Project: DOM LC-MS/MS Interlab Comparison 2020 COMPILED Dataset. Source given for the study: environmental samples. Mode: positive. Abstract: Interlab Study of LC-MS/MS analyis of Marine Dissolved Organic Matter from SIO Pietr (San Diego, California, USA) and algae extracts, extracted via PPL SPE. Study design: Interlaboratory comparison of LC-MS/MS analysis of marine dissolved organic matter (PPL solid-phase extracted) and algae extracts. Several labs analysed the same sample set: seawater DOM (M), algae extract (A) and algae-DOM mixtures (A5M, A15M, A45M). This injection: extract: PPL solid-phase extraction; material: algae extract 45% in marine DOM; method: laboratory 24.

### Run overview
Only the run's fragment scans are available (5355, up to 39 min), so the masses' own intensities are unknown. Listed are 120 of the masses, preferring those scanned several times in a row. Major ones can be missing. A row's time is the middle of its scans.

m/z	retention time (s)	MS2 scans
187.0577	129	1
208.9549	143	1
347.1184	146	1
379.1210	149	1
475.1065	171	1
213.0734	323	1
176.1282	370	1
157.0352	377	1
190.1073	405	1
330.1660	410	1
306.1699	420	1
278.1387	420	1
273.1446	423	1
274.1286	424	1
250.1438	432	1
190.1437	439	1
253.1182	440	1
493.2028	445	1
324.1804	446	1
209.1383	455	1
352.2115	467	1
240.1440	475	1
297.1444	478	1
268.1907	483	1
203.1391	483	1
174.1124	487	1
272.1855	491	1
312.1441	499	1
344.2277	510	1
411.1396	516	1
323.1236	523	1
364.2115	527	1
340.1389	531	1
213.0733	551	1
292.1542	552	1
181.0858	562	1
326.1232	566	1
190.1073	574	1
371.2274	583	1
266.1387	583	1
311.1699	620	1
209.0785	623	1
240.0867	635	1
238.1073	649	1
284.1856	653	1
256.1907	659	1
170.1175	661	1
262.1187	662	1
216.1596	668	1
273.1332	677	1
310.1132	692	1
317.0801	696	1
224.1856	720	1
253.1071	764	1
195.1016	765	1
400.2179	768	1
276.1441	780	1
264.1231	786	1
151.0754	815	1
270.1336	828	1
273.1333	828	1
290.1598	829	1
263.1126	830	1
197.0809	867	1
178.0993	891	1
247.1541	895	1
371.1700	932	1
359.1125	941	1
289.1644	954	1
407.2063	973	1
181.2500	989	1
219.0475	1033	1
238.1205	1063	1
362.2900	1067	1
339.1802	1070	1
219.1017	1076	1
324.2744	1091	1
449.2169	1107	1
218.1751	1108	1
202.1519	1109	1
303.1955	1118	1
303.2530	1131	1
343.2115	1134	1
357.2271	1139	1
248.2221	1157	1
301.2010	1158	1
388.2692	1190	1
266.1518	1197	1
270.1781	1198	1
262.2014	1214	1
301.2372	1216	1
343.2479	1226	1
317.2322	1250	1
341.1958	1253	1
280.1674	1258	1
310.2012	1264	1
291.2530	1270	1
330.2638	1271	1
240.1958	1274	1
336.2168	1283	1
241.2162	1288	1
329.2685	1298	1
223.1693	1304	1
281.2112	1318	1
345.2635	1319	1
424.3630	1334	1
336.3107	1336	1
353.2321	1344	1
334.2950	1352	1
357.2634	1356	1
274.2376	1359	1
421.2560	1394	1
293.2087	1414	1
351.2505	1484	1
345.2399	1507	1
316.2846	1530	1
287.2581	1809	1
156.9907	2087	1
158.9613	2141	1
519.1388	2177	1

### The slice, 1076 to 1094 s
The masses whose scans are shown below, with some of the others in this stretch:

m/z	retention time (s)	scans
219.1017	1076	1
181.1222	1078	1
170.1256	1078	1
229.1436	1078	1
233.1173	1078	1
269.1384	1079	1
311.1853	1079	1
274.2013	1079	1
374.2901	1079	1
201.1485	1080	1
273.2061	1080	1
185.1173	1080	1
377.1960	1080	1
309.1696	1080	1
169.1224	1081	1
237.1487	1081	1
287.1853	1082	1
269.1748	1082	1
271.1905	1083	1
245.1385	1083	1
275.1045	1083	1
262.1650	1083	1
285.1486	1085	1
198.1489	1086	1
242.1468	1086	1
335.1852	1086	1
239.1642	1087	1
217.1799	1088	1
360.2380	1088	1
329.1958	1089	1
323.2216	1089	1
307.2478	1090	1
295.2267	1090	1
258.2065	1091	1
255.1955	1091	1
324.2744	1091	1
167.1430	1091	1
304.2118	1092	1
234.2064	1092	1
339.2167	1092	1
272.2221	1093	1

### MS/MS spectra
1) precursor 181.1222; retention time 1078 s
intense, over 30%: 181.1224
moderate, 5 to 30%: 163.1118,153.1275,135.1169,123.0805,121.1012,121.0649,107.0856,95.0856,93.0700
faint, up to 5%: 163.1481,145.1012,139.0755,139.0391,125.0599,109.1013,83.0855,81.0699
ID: Fragments: 163.1118 C11H15O+, 135.1169 C10H15+, 121.1012 C9H13+, 107.0856 C8H11+. Ion formula C11H17O2+; adduct and structure open.

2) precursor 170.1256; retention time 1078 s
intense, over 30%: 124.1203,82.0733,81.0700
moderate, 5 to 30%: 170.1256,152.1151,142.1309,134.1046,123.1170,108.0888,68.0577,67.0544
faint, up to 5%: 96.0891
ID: Precursor loses H2O to 152.1151, 2 H2O to 134.1046, CH2O2 to 124.1203. Ion formula C10H17O2+; adduct and structure open. What was isolated is the M+1 isotope of that ion.

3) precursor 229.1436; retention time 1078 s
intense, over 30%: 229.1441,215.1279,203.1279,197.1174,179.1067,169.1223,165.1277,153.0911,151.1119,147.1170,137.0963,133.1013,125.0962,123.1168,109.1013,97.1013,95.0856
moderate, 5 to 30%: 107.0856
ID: Likely formula C12H20O4 ([M+H]+, ion C12H21O4+).

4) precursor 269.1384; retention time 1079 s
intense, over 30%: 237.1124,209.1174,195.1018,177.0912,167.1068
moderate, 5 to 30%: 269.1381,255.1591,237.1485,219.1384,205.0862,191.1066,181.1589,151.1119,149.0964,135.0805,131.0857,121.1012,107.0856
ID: Likely formula C14H20O5 ([M+H]+, ion C14H21O5+).

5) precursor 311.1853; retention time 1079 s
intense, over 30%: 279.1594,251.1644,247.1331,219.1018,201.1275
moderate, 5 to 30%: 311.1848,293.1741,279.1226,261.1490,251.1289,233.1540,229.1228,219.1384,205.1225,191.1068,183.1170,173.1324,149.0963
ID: Ion formula C17H27O5+; adduct and structure open.

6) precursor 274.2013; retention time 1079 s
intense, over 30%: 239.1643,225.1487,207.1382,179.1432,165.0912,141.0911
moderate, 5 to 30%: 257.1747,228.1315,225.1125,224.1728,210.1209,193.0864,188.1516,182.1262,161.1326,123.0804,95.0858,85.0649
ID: Likely formula C14H24O4 ([M+NH4]+, ion C14H28NO4+).

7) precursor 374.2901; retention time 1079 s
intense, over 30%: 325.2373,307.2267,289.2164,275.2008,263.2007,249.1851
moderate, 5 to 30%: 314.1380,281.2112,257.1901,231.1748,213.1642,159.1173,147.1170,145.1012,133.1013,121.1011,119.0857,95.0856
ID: Likely formula C20H36O5 ([M+NH4]+, ion C20H40NO5+).

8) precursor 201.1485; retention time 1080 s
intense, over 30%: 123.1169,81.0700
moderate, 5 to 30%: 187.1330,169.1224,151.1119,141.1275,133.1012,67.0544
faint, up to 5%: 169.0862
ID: Fragment formulas: 123.1169 C9H15+, 81.0700 C6H9+. Likely formula C11H20O3 ([M+H]+, ion C11H21O3+).

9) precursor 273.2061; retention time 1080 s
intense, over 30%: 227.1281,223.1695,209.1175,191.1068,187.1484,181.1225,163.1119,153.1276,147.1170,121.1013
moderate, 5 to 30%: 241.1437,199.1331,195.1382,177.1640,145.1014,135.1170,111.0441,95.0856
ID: Likely formula C15H28O4 ([M+H]+, ion C15H29O4+).

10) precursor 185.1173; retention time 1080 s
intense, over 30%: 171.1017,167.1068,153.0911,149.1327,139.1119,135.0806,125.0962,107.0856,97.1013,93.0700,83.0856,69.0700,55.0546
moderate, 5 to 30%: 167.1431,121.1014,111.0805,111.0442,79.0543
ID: Ion formula C10H17O3+; adduct and structure open.

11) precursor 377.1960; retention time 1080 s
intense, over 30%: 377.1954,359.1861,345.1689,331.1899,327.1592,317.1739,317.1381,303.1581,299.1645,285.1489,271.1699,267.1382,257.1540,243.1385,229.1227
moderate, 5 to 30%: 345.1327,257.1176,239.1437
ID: Peaks explained: 359.1861 C21H27O5+, 345.1689 C20H25O5+, 299.1645 C19H23O3+. Likely formula C21H28O6 ([M+H]+, ion C21H29O6+).

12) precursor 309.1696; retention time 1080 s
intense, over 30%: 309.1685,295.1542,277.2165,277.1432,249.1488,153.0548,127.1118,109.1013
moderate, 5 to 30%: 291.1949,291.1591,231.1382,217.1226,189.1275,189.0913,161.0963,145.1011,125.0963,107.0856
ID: Assigned ions: 295.1542 C16H23O5+, 277.1432 C16H21O4+, 153.0548 C8H9O3+, 109.1013 C8H13+. Ion formula C17H25O5+; adduct and structure open.

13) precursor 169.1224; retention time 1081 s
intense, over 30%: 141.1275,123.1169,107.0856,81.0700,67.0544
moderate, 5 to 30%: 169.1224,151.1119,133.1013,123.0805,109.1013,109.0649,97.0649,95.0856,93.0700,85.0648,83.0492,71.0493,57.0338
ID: Fragments: 141.1275 C9H17O+, 123.1169 C9H15+, 81.0700 C6H9+. Ion formula C10H17O2+; adduct and structure open.

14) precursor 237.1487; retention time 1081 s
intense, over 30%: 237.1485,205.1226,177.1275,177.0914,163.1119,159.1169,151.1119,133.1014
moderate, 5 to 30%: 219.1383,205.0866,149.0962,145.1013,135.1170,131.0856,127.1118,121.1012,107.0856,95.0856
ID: Ion formula C14H21O3+; adduct and structure open.

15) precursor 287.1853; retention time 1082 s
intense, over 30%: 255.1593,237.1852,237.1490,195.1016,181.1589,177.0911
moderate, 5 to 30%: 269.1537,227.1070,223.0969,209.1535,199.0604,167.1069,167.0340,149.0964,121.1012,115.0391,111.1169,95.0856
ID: Peaks explained: 255.1593 C14H23O4+, 237.1490 C14H21O3+. Likely formula C15H26O5 ([M+H]+, ion C15H27O5+).

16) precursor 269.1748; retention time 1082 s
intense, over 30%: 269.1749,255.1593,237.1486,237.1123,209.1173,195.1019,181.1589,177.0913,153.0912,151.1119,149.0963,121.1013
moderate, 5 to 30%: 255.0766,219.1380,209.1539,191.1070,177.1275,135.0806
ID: Fragment formulas: 181.1589 C12H21O+, 153.0912 C9H13O2+. Ion formula C15H25O4+; adduct and structure open.

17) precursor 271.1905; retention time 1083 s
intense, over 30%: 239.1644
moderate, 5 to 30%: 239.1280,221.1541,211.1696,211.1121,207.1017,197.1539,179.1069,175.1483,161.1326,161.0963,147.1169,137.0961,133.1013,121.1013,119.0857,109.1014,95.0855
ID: Likely formula C15H26O4 ([M+H]+, ion C15H27O4+).

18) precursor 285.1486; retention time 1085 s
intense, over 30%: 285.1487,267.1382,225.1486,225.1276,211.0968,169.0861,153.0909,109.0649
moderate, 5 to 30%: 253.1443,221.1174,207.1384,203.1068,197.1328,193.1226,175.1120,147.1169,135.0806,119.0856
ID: Ion formula C18H21O3+; adduct and structure open.

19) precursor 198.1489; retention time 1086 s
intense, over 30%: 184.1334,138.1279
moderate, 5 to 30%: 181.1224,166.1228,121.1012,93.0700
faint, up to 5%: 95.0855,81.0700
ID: Ion formula C11H20NO2+; adduct and structure open.

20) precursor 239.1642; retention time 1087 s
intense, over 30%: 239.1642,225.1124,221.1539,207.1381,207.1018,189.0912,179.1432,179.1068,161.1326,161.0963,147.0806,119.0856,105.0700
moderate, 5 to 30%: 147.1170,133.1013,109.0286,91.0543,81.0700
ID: Precursor loses H2O to 221.1539, CH4O to 207.1381, C2H4O2 to 179.1432. Likely formula C14H22O3 ([M+H]+, ion C14H23O3+).

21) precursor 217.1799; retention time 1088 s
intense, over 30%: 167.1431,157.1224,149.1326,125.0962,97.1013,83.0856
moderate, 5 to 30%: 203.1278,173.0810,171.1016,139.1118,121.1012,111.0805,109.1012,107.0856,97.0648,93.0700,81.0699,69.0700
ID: Likely formula C12H24O3 ([M+H]+, ion C12H25O3+).

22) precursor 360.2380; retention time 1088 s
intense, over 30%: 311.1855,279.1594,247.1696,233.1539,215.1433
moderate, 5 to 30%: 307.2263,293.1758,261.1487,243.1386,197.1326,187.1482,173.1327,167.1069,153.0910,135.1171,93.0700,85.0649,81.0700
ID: Likely formula C18H30O6 ([M+NH4]+, ion C18H34NO6+).

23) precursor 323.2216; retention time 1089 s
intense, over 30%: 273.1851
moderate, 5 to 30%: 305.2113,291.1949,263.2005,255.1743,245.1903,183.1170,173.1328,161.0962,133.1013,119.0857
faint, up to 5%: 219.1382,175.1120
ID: Ion formula C19H31O4+; adduct and structure open.

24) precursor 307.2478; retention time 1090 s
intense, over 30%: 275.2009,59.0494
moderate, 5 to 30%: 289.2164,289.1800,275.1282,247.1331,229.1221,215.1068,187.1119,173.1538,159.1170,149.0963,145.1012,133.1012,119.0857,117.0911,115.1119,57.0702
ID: Likely formula C16H34O5 ([M+H]+, ion C16H35O5+).

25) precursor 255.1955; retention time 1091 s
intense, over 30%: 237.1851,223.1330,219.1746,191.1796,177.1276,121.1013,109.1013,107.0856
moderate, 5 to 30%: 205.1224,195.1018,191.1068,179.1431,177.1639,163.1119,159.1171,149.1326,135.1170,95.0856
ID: Ion formula C15H27O3+; adduct and structure open.

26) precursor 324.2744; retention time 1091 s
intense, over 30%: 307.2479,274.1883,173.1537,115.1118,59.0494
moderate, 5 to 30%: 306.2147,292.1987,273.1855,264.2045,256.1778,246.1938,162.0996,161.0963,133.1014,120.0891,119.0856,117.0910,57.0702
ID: Comes out with scan 24, and together they fit one molecule, C16H34O5, as [M+H]+ there and [M+NH4]+ here. So this ion is probably C16H38NO5+.
Candidates for C16H34O5 [M+NH4]+, with the chance of each:
- 3-[3-[3-(3-butoxypropoxy)propoxy]propoxy]propan-1-ol, CCCCOCCCOCCCOCCCOCCCO (27%)
- CCCCOCC(C)OCC(C)OCC(C)OCC(C)O (21%)
- 2-[2-[2-(2-butoxypropoxy)propoxy]propoxy]propan-1-ol, CCCCOC(C)COC(C)COC(C)COC(C)CO (3%)
- other (49%)

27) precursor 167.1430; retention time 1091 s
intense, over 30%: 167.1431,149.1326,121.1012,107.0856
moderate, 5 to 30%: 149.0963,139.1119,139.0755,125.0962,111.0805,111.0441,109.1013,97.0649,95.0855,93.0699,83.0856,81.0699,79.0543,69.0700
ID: Ion formula C11H19O+; adduct and structure open.

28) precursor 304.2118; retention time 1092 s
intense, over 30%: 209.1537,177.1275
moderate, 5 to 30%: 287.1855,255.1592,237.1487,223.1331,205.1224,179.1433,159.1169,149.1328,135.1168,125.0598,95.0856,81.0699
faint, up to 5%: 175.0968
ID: Fragment formulas: 209.1537 C13H21O2+, 177.1275 C12H17O+. Ion formula C15H30NO5+; adduct and structure open.

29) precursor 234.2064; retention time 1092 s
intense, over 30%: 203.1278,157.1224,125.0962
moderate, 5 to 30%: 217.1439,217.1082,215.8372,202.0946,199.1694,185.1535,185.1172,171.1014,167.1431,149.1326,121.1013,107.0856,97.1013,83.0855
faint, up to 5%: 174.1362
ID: Likely formula C12H24O3 ([M+NH4]+, ion C12H28NO3+).

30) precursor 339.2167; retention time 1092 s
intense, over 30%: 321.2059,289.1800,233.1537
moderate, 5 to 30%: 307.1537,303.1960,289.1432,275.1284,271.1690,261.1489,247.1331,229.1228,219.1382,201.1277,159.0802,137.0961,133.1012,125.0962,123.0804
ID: Assigned ions: 321.2059 C19H29O4+, 289.1800 C18H25O3+, 233.1537 C15H21O2+. Ion formula C19H31O5+; adduct and structure open.

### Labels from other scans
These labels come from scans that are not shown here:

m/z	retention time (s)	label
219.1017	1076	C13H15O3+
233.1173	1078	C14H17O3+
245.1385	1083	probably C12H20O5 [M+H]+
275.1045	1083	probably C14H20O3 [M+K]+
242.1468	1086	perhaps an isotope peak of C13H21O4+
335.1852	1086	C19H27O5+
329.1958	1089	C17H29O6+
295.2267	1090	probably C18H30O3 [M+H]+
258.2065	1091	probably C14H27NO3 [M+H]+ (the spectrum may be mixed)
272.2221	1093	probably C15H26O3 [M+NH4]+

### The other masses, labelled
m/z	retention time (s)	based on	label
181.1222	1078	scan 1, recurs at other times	C11H17O2+ (perhaps background, or a peak's tail)
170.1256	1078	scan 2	perhaps an isotope peak of C10H17O2+
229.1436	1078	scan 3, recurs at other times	probably C12H20O4 [M+H]+ (perhaps background, or a peak's tail)
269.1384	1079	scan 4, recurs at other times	probably C14H20O5 [M+H]+ (perhaps background, or a peak's tail)
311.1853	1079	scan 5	C17H27O5+
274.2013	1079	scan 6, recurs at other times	probably C14H24O4 [M+NH4]+ (perhaps background, or a peak's tail)
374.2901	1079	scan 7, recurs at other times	probably C20H36O5 [M+NH4]+ (perhaps background, or a peak's tail)
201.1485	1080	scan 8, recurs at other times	probably C11H20O3 [M+H]+ (perhaps background, or a peak's tail)
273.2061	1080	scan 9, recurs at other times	probably C15H28O4 [M+H]+ (perhaps background, or a peak's tail)
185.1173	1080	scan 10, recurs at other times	C10H17O3+ (perhaps background, or a peak's tail)
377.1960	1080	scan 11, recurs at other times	probably C21H28O6 [M+H]+ (perhaps background, or a peak's tail)
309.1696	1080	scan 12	C17H25O5+
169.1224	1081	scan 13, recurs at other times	C10H17O2+ (perhaps background, or a peak's tail)
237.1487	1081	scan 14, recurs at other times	C14H21O3+ (perhaps background, or a peak's tail)
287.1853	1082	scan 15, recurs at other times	probably C15H26O5 [M+H]+ (perhaps background, or a peak's tail)
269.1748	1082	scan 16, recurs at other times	C15H25O4+ (perhaps background, or a peak's tail)
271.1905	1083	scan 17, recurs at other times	probably C15H26O4 [M+H]+ (perhaps background, or a peak's tail)
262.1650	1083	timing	probably [M+NH4]+ of the molecule that gives 245.1385 (C12H20O5)
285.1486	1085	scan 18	C18H21O3+
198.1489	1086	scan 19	C11H20NO2+
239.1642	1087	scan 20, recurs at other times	probably C14H22O3 [M+H]+ (perhaps background, or a peak's tail)
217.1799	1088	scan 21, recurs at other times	probably C12H24O3 [M+H]+ (perhaps background, or a peak's tail)
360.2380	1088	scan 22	probably C18H30O6 [M+NH4]+
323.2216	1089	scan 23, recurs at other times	C19H31O4+ (perhaps background, or a peak's tail)
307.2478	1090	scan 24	probably C16H34O5 [M+H]+
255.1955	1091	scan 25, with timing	probably [M+H]+ of the molecule that gives 272.2221 (C15H26O3)
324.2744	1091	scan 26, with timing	probably [M+NH4]+ of the molecule that gives 307.2478 (C16H34O5)
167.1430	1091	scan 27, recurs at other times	C11H19O+ (perhaps background, or a peak's tail)
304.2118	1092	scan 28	C15H30NO5+
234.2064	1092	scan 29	probably C12H24O3 [M+NH4]+
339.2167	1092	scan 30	C19H31O5+

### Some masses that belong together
- At 1083 s, 2 masses probably come from one molecule, C12H20O5: 245.1385 [M+H]+ and 262.1650 [M+NH4]+.
- At 1090 s, 2 masses probably come from one molecule, C16H34O5: 307.2478 [M+H]+ and 324.2744 [M+NH4]+.
- At 1093 s, 2 masses probably come from one molecule, C15H26O3: 272.2221 [M+NH4]+ and 255.1955 [M+H]+.